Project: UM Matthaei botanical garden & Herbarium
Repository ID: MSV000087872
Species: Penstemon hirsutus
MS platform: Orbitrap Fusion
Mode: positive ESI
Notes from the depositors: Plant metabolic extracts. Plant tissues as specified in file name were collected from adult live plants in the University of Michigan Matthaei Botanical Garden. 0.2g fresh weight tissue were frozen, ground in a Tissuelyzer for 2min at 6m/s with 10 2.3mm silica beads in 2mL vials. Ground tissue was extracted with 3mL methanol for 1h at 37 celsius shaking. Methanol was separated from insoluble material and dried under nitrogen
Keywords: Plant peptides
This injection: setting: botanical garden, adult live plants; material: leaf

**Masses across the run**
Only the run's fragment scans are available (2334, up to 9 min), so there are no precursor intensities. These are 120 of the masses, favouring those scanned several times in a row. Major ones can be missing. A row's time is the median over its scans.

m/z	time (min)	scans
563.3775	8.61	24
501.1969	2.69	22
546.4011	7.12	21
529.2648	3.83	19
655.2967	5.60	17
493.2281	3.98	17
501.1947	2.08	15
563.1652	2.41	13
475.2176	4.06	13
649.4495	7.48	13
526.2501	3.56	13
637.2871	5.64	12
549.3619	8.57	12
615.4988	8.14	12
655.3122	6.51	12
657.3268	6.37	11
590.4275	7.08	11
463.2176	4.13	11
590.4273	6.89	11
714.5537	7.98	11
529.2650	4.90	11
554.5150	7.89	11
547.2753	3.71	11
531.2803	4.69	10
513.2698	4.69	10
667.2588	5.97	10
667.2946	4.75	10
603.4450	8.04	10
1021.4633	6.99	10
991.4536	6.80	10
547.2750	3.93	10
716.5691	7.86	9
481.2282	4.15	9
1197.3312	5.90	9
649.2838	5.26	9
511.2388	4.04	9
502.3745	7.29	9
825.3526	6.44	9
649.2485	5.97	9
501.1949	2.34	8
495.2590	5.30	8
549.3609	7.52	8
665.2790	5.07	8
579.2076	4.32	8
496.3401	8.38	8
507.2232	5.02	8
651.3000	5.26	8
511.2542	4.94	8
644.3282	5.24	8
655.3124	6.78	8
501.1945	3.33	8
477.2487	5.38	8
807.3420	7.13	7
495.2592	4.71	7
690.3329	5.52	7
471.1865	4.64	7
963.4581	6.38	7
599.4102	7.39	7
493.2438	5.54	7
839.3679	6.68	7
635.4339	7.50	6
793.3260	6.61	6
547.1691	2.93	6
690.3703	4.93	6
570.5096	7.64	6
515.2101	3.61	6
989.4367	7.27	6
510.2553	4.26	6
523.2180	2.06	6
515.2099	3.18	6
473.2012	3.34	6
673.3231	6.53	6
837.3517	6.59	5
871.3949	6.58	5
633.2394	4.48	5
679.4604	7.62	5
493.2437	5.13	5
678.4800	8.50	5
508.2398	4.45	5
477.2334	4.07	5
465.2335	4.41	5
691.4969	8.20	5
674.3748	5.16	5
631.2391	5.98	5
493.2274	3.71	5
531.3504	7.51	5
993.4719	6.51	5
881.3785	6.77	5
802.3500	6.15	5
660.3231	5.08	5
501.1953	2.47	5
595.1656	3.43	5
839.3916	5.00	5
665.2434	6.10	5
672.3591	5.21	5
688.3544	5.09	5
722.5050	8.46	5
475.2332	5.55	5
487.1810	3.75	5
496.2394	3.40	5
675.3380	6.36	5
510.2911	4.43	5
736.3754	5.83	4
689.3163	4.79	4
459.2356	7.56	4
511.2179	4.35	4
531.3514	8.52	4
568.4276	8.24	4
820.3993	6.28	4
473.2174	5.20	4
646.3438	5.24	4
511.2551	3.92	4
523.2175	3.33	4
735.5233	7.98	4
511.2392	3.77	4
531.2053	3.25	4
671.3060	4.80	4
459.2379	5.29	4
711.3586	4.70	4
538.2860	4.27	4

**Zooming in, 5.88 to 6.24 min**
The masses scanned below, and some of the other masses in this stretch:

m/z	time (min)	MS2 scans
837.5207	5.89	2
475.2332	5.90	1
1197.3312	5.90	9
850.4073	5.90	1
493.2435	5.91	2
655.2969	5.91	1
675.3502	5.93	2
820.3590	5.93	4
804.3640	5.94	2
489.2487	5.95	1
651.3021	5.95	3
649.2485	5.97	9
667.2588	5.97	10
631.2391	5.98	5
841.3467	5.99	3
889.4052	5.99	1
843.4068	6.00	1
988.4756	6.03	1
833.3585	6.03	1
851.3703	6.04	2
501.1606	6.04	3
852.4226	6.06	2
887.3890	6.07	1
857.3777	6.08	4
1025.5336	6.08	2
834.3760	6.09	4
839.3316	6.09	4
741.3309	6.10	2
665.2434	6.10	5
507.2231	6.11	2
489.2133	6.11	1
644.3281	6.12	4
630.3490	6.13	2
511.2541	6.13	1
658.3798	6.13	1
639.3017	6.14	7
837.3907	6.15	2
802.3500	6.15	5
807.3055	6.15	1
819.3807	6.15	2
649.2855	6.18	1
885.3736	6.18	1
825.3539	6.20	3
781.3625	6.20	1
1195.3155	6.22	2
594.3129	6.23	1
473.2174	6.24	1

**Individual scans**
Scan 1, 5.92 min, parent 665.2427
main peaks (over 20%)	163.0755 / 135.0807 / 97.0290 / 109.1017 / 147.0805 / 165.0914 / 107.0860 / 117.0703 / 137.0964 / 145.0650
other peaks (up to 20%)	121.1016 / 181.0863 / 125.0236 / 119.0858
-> Tentative composition C32H41O15+.
Peaks: 181.0863 = C10H13O3+; 145.0650 = C10H9O+; 137.0964 = C9H13O+; 125.0236 = C6H5O3+; 119.0858 = C9H11+; 117.0703 = C9H9+; 109.1017 = C8H13+; 107.0860 = C8H11+; 97.0290 = C5H5O2+

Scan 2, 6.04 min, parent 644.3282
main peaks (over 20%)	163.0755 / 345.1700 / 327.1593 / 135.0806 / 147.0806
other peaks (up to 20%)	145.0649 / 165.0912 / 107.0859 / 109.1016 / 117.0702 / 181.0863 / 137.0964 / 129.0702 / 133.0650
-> Likely formula C31H46O13 ([M+NH4]+, ion C31H50NO13+).
Peaks: 345.1700 = C20H25O5+; 327.1593 = C20H23O4+; 181.0863 = C10H13O3+; 145.0649 = C10H9O+; 137.0964 = C9H13O+; 133.0650 = C9H9O+; 129.0702 = C10H9+; 117.0702 = C9H9+; 109.1016 = C8H13+; 107.0859 = C8H11+

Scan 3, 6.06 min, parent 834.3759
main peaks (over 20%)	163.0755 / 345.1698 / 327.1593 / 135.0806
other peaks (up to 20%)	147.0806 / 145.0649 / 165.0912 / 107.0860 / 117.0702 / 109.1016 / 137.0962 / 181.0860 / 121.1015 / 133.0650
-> Likely formula C38H56O19 ([M+NH4]+, ion C38H60NO19+). A better scan would help confirm this.
Peaks: 345.1698 = C20H25O5+; 327.1593 = C20H23O4+; 181.0860 = C10H13O3+; 145.0649 = C10H9O+; 137.0962 = C9H13O+; 133.0650 = C9H9O+; 117.0702 = C9H9+; 109.1016 = C8H13+; 107.0860 = C8H11+

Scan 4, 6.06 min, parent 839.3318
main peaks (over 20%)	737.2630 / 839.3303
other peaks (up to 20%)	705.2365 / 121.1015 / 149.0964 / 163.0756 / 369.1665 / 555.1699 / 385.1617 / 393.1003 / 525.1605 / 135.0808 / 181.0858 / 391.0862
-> Comes out with scan 3, and together they fit one molecule, C38H56O19, as [M+NH4]+ there and [M+Na]+ here. So this ion is probably C38H56NaO19+.
Peaks: 839.3303 = C38H56NaO19+ precursor; 705.2365 = C32H42NaO16+; 393.1003 = C13H22NaO12+; 385.1617 = C20H26NaO6+; 369.1665 = C20H26NaO5+

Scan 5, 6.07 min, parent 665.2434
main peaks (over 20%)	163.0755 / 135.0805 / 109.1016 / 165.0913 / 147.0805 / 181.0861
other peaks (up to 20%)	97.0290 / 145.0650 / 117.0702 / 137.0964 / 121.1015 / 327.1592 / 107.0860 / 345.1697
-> Tentative composition C32H41O15+.
Peaks: 345.1697 = C20H25O5+; 327.1592 = C20H23O4+; 181.0861 = C10H13O3+; 145.0650 = C10H9O+; 137.0964 = C9H13O+; 117.0702 = C9H9+; 109.1016 = C8H13+; 107.0860 = C8H11+; 97.0290 = C5H5O2+

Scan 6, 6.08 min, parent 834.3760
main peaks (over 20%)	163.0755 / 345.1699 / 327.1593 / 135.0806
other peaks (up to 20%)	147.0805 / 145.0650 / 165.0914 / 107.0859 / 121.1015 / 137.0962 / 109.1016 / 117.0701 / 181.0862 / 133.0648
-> Likely formula C38H56O19 ([M+NH4]+, ion C38H60NO19+). A better scan would help confirm this.
Peaks: 345.1699 = C20H25O5+; 327.1593 = C20H23O4+; 181.0862 = C10H13O3+; 145.0650 = C10H9O+; 137.0962 = C9H13O+; 133.0648 = C9H9O+; 117.0701 = C9H9+; 109.1016 = C8H13+; 107.0859 = C8H11+

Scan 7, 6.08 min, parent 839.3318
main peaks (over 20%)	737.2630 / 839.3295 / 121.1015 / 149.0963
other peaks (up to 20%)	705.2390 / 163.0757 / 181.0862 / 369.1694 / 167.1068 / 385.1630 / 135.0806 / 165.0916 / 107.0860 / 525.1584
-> Elutes with scan 3, and the two masses fit one molecule, C38H56O19, as [M+NH4]+ there and [M+Na]+ here. So this ion is probably C38H56NaO19+.
Peaks: 839.3295 = C38H56NaO19+ precursor; 705.2390 = C32H42NaO16+; 181.0862 = C10H13O3+; 107.0860 = C8H11+

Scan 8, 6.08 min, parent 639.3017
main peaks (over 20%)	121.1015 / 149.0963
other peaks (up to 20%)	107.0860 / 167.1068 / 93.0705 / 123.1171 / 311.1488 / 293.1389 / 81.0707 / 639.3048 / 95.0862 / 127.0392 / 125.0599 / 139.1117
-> Ion formula C32H47O13+; adduct and structure open.
Peaks: 639.3048 = C32H47O13+ precursor; 311.1488 = C16H23O6+; 293.1389 = C16H21O5+; 139.1117 = C9H15O+; 127.0392 = C6H7O3+; 125.0599 = C7H9O2+; 123.1171 = C9H15+; 107.0860 = C8H11+; 95.0862 = C7H11+; 93.0705 = C7H9+; 81.0707 = C6H9+

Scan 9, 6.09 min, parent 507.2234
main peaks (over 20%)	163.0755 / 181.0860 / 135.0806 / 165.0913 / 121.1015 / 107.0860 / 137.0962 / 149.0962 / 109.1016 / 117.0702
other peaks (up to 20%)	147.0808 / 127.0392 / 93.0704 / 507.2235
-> Ion formula C26H35O10+; adduct and structure open.
Peaks: 507.2235 = C26H35O10+ precursor; 181.0860 = C10H13O3+; 137.0962 = C9H13O+; 127.0392 = C6H7O3+; 117.0702 = C9H9+; 109.1016 = C8H13+; 107.0860 = C8H11+; 93.0704 = C7H9+

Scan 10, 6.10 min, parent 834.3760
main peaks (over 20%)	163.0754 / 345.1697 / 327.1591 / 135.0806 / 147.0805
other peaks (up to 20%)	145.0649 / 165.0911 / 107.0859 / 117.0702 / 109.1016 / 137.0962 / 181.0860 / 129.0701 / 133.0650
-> Likely formula C38H56O19 ([M+NH4]+, ion C38H60NO19+). A better scan would help confirm this.
Peaks: 345.1697 = C20H25O5+; 327.1591 = C20H23O4+; 181.0860 = C10H13O3+; 145.0649 = C10H9O+; 137.0962 = C9H13O+; 133.0650 = C9H9O+; 129.0701 = C10H9+; 117.0702 = C9H9+; 109.1016 = C8H13+; 107.0859 = C8H11+

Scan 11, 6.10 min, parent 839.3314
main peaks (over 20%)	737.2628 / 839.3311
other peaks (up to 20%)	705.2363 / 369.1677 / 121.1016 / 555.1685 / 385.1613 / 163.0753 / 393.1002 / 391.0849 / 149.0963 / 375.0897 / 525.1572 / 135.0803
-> Appears at about the same time as scan 3, and the two masses fit one molecule, C38H56O19, as [M+NH4]+ there and [M+Na]+ here. The ion is then C38H56NaO19+.
Peaks: 839.3311 = C38H56NaO19+ precursor; 705.2363 = C32H42NaO16+; 525.1572 = C22H30NaO13+; 393.1002 = C13H22NaO12+; 391.0849 = C13H20NaO12+; 385.1613 = C20H26NaO6+; 375.0897 = C13H20NaO11+; 369.1677 = C20H26NaO5+

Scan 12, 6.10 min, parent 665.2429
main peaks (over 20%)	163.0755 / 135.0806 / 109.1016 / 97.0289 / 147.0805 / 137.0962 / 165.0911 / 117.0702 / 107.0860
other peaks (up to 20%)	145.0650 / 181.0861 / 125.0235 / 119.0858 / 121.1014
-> Tentative composition C32H41O15+.
Peaks: 181.0861 = C10H13O3+; 145.0650 = C10H9O+; 137.0962 = C9H13O+; 125.0235 = C6H5O3+; 119.0858 = C9H11+; 117.0702 = C9H9+; 109.1016 = C8H13+; 107.0860 = C8H11+; 97.0289 = C5H5O2+

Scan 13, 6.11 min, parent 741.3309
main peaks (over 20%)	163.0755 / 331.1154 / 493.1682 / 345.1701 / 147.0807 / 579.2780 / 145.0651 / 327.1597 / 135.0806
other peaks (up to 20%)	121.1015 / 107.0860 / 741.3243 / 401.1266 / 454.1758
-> Precursor loses C6H10O5 to 579.2780. Fragments with one fitting formula: 107.0860 C8H11+. No confident formula. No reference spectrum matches.

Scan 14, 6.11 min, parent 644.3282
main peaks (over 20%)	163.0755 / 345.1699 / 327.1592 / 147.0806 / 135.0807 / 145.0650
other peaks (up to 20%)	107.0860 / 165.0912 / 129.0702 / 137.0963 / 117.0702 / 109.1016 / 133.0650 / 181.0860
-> Likely formula C31H46O13 ([M+NH4]+, ion C31H50NO13+).
Peaks: 345.1699 = C20H25O5+; 327.1592 = C20H23O4+; 181.0860 = C10H13O3+; 145.0650 = C10H9O+; 137.0963 = C9H13O+; 133.0650 = C9H9O+; 129.0702 = C10H9+; 117.0702 = C9H9+; 109.1016 = C8H13+; 107.0860 = C8H11+

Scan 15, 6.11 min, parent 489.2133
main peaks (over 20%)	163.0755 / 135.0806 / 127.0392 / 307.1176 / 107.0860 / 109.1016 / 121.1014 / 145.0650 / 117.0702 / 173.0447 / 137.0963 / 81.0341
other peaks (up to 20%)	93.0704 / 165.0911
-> Tentative composition C26H33O9+.
Peaks: 307.1176 = C16H19O6+; 173.0447 = C7H9O5+; 145.0650 = C10H9O+; 137.0963 = C9H13O+; 127.0392 = C6H7O3+; 117.0702 = C9H9+; 109.1016 = C8H13+; 107.0860 = C8H11+; 93.0704 = C7H9+; 81.0341 = C5H5O+

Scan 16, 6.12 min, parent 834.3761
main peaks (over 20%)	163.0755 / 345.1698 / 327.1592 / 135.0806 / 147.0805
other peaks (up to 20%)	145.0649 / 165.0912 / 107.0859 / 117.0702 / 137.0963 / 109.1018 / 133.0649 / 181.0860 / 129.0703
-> Likely formula C38H56O19 ([M+NH4]+, ion C38H60NO19+). A better scan would help confirm this.
Peaks: 345.1698 = C20H25O5+; 327.1592 = C20H23O4+; 181.0860 = C10H13O3+; 145.0649 = C10H9O+; 137.0963 = C9H13O+; 133.0649 = C9H9O+; 117.0702 = C9H9+; 109.1018 = C8H13+; 107.0859 = C8H11+

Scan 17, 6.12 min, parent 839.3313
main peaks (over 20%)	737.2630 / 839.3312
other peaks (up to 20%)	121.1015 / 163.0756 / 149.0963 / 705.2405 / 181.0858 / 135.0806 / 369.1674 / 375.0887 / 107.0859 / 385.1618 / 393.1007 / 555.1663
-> Elutes with scan 3, and the two masses fit one molecule, C38H56O19, as [M+NH4]+ there and [M+Na]+ here. The ion is then C38H56NaO19+.
Peaks: 839.3312 = C38H56NaO19+ precursor; 705.2405 = C32H42NaO16+; 555.1663 = C23H32NaO14+; 393.1007 = C13H22NaO12+; 385.1618 = C20H26NaO6+; 375.0887 = C13H20NaO11+; 369.1674 = C20H26NaO5+; 181.0858 = C10H13O3+; 107.0859 = C8H11+

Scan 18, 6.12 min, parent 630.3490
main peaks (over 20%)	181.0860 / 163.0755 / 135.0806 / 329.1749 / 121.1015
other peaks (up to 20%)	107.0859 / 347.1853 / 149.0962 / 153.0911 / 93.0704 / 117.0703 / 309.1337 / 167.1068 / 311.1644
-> Tentative composition C31H52NO12+.
Peaks: 347.1853 = C20H27O5+; 329.1749 = C20H25O4+; 311.1644 = C20H23O3+; 309.1337 = C16H21O6+; 181.0860 = C10H13O3+; 153.0911 = C9H13O2+; 117.0703 = C9H9+; 107.0859 = C8H11+; 93.0704 = C7H9+

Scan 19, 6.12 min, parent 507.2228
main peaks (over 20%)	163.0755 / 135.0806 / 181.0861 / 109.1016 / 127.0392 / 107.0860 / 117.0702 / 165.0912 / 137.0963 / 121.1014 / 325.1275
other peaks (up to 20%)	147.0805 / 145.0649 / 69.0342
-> Ion formula C26H35O10+; adduct and structure open. Class: Prenol lipids.
Peaks: 325.1275 = C16H21O7+; 181.0861 = C10H13O3+; 145.0649 = C10H9O+; 137.0963 = C9H13O+; 127.0392 = C6H7O3+; 117.0702 = C9H9+; 109.1016 = C8H13+; 107.0860 = C8H11+; 69.0342 = C4H5O+

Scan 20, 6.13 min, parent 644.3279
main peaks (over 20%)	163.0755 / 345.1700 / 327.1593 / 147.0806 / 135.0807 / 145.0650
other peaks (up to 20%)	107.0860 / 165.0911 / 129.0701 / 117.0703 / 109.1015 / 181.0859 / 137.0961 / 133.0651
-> Likely formula C31H46O13 ([M+NH4]+, ion C31H50NO13+).
Peaks: 345.1700 = C20H25O5+; 327.1593 = C20H23O4+; 181.0859 = C10H13O3+; 145.0650 = C10H9O+; 137.0961 = C9H13O+; 133.0651 = C9H9O+; 129.0701 = C10H9+; 117.0703 = C9H9+; 109.1015 = C8H13+; 107.0860 = C8H11+

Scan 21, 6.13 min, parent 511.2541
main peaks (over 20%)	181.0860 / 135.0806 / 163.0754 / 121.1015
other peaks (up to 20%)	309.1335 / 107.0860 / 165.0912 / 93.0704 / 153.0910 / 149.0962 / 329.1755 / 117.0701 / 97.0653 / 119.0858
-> Likely formula C26H38O10 ([M+H]+, ion C26H39O10+).
Peaks: 329.1755 = C20H25O4+; 309.1335 = C16H21O6+; 181.0860 = C10H13O3+; 153.0910 = C9H13O2+; 119.0858 = C9H11+; 117.0701 = C9H9+; 107.0860 = C8H11+; 97.0653 = C6H9O+; 93.0704 = C7H9+

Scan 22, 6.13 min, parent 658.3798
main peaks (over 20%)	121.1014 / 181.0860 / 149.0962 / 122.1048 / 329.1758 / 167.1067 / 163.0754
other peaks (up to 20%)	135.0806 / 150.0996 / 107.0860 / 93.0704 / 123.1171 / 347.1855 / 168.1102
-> Likely formula C33H52O12 ([M+NH4]+, ion C33H56NO12+). A better scan would help confirm this.
Peaks: 347.1855 = C20H27O5+; 329.1758 = C20H25O4+; 181.0860 = C10H13O3+; 123.1171 = C9H15+; 107.0860 = C8H11+; 93.0704 = C7H9+

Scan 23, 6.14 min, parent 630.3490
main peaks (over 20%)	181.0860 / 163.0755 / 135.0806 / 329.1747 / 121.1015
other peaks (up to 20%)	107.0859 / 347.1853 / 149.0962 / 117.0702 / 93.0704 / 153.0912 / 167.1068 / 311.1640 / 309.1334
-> Tentative composition C31H52NO12+.
Peaks: 347.1853 = C20H27O5+; 329.1747 = C20H25O4+; 311.1640 = C20H23O3+; 309.1334 = C16H21O6+; 181.0860 = C10H13O3+; 153.0912 = C9H13O2+; 117.0702 = C9H9+; 107.0859 = C8H11+; 93.0704 = C7H9+

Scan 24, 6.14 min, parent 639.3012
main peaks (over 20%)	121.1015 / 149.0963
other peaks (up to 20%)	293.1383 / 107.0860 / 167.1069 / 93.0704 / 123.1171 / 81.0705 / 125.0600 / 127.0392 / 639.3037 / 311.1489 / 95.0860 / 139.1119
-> Ion formula C32H47O13+; adduct and structure open.
Peaks: 639.3037 = C32H47O13+ precursor; 311.1489 = C16H23O6+; 293.1383 = C16H21O5+; 139.1119 = C9H15O+; 127.0392 = C6H7O3+; 125.0600 = C7H9O2+; 123.1171 = C9H15+; 107.0860 = C8H11+; 95.0860 = C7H11+; 93.0704 = C7H9+; 81.0705 = C6H9+

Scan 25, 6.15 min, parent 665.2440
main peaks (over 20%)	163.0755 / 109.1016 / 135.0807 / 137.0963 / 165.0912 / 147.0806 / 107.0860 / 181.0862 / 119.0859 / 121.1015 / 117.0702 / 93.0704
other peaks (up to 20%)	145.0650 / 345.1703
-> Tentative composition C32H41O15+.
Peaks: 345.1703 = C20H25O5+; 181.0862 = C10H13O3+; 145.0650 = C10H9O+; 137.0963 = C9H13O+; 119.0859 = C9H11+; 117.0702 = C9H9+; 109.1016 = C8H13+; 107.0860 = C8H11+; 93.0704 = C7H9+

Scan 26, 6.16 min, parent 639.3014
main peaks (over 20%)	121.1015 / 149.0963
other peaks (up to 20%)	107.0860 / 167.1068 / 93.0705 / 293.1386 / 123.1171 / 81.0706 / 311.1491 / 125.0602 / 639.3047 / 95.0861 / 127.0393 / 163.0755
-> Ion formula C32H47O13+; adduct and structure open.
Peaks: 639.3047 = C32H47O13+ precursor; 311.1491 = C16H23O6+; 293.1386 = C16H21O5+; 127.0393 = C6H7O3+; 125.0602 = C7H9O2+; 123.1171 = C9H15+; 107.0860 = C8H11+; 95.0861 = C7H11+; 93.0705 = C7H9+; 81.0706 = C6H9+

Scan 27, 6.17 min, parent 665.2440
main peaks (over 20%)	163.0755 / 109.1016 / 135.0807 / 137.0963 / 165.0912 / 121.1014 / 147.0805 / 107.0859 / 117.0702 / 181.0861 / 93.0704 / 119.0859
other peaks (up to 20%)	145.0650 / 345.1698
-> Tentative composition C32H41O15+.
Peaks: 345.1698 = C20H25O5+; 181.0861 = C10H13O3+; 145.0650 = C10H9O+; 137.0963 = C9H13O+; 119.0859 = C9H11+; 117.0702 = C9H9+; 109.1016 = C8H13+; 107.0859 = C8H11+; 93.0704 = C7H9+

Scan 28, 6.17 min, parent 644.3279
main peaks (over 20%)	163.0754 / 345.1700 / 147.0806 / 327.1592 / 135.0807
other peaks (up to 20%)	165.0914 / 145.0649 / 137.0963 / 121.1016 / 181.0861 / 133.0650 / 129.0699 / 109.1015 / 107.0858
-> Likely formula C31H46O13 ([M+NH4]+, ion C31H50NO13+).
Peaks: 345.1700 = C20H25O5+; 327.1592 = C20H23O4+; 181.0861 = C10H13O3+; 145.0649 = C10H9O+; 137.0963 = C9H13O+; 133.0650 = C9H9O+; 129.0699 = C10H9+; 109.1015 = C8H13+; 107.0858 = C8H11+

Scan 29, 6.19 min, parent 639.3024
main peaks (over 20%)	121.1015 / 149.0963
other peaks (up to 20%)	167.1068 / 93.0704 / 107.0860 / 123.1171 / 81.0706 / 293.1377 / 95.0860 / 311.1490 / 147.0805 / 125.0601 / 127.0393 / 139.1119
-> Ion formula C32H47O13+; adduct and structure open.
Peaks: 311.1490 = C16H23O6+; 293.1377 = C16H21O5+; 139.1119 = C9H15O+; 127.0393 = C6H7O3+; 125.0601 = C7H9O2+; 123.1171 = C9H15+; 107.0860 = C8H11+; 95.0860 = C7H11+; 93.0704 = C7H9+; 81.0706 = C6H9+

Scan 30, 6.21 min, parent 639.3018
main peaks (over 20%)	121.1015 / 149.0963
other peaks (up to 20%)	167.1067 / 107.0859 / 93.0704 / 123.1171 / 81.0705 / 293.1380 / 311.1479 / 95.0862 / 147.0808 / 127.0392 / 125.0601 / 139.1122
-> Ion formula C32H47O13+; adduct and structure open.
Peaks: 311.1479 = C16H23O6+; 293.1380 = C16H21O5+; 139.1122 = C9H15O+; 127.0392 = C6H7O3+; 125.0601 = C7H9O2+; 123.1171 = C9H15+; 107.0859 = C8H11+; 95.0862 = C7H11+; 93.0704 = C7H9+; 81.0705 = C6H9+

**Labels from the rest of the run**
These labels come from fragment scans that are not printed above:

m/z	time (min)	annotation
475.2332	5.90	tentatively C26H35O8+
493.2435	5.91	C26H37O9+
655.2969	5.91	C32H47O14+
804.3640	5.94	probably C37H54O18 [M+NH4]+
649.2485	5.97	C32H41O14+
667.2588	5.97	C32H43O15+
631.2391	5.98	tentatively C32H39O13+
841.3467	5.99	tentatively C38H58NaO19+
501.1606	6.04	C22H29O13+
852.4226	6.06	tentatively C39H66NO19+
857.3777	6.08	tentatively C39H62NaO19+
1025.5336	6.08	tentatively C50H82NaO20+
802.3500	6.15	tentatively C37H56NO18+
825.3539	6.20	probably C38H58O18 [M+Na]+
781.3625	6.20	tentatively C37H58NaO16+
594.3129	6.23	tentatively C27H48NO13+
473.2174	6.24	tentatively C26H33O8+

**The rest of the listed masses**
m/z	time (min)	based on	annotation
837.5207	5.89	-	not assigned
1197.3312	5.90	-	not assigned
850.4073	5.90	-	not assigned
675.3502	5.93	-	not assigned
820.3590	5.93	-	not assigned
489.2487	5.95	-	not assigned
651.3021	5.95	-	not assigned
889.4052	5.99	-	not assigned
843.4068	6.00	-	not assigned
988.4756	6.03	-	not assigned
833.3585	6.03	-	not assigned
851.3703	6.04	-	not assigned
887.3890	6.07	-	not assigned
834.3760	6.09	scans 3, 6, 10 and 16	probably C38H56O19 [M+NH4]+
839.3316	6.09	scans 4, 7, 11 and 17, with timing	probably [M+Na]+ of the molecule that gives 834.3760 (C38H56O19)
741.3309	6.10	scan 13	not assigned
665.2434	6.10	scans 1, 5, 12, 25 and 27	tentatively C32H41O15+
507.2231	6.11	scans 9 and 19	C26H35O10+
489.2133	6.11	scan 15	tentatively C26H33O9+
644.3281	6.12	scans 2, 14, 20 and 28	probably C31H46O13 [M+NH4]+
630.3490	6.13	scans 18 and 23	tentatively C31H52NO12+
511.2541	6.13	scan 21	probably C26H38O10 [M+H]+
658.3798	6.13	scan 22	probably C33H52O12 [M+NH4]+
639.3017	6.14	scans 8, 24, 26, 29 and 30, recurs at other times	C32H47O13+ (perhaps background, or a peak's tail)
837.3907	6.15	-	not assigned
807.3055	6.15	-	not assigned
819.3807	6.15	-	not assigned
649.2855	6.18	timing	probably [M+Na]+ of the molecule that gives 644.3281 (C31H46O13)
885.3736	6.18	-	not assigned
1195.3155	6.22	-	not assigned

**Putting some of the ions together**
- At 6.09 min, 2 masses probably come from one molecule, C38H56O19: 834.3760 [M+NH4]+ and 839.3316 [M+Na]+.
- At 6.12 min, 2 masses probably come from one molecule, C31H46O13: 644.3281 [M+NH4]+ and 649.2855 [M+Na]+.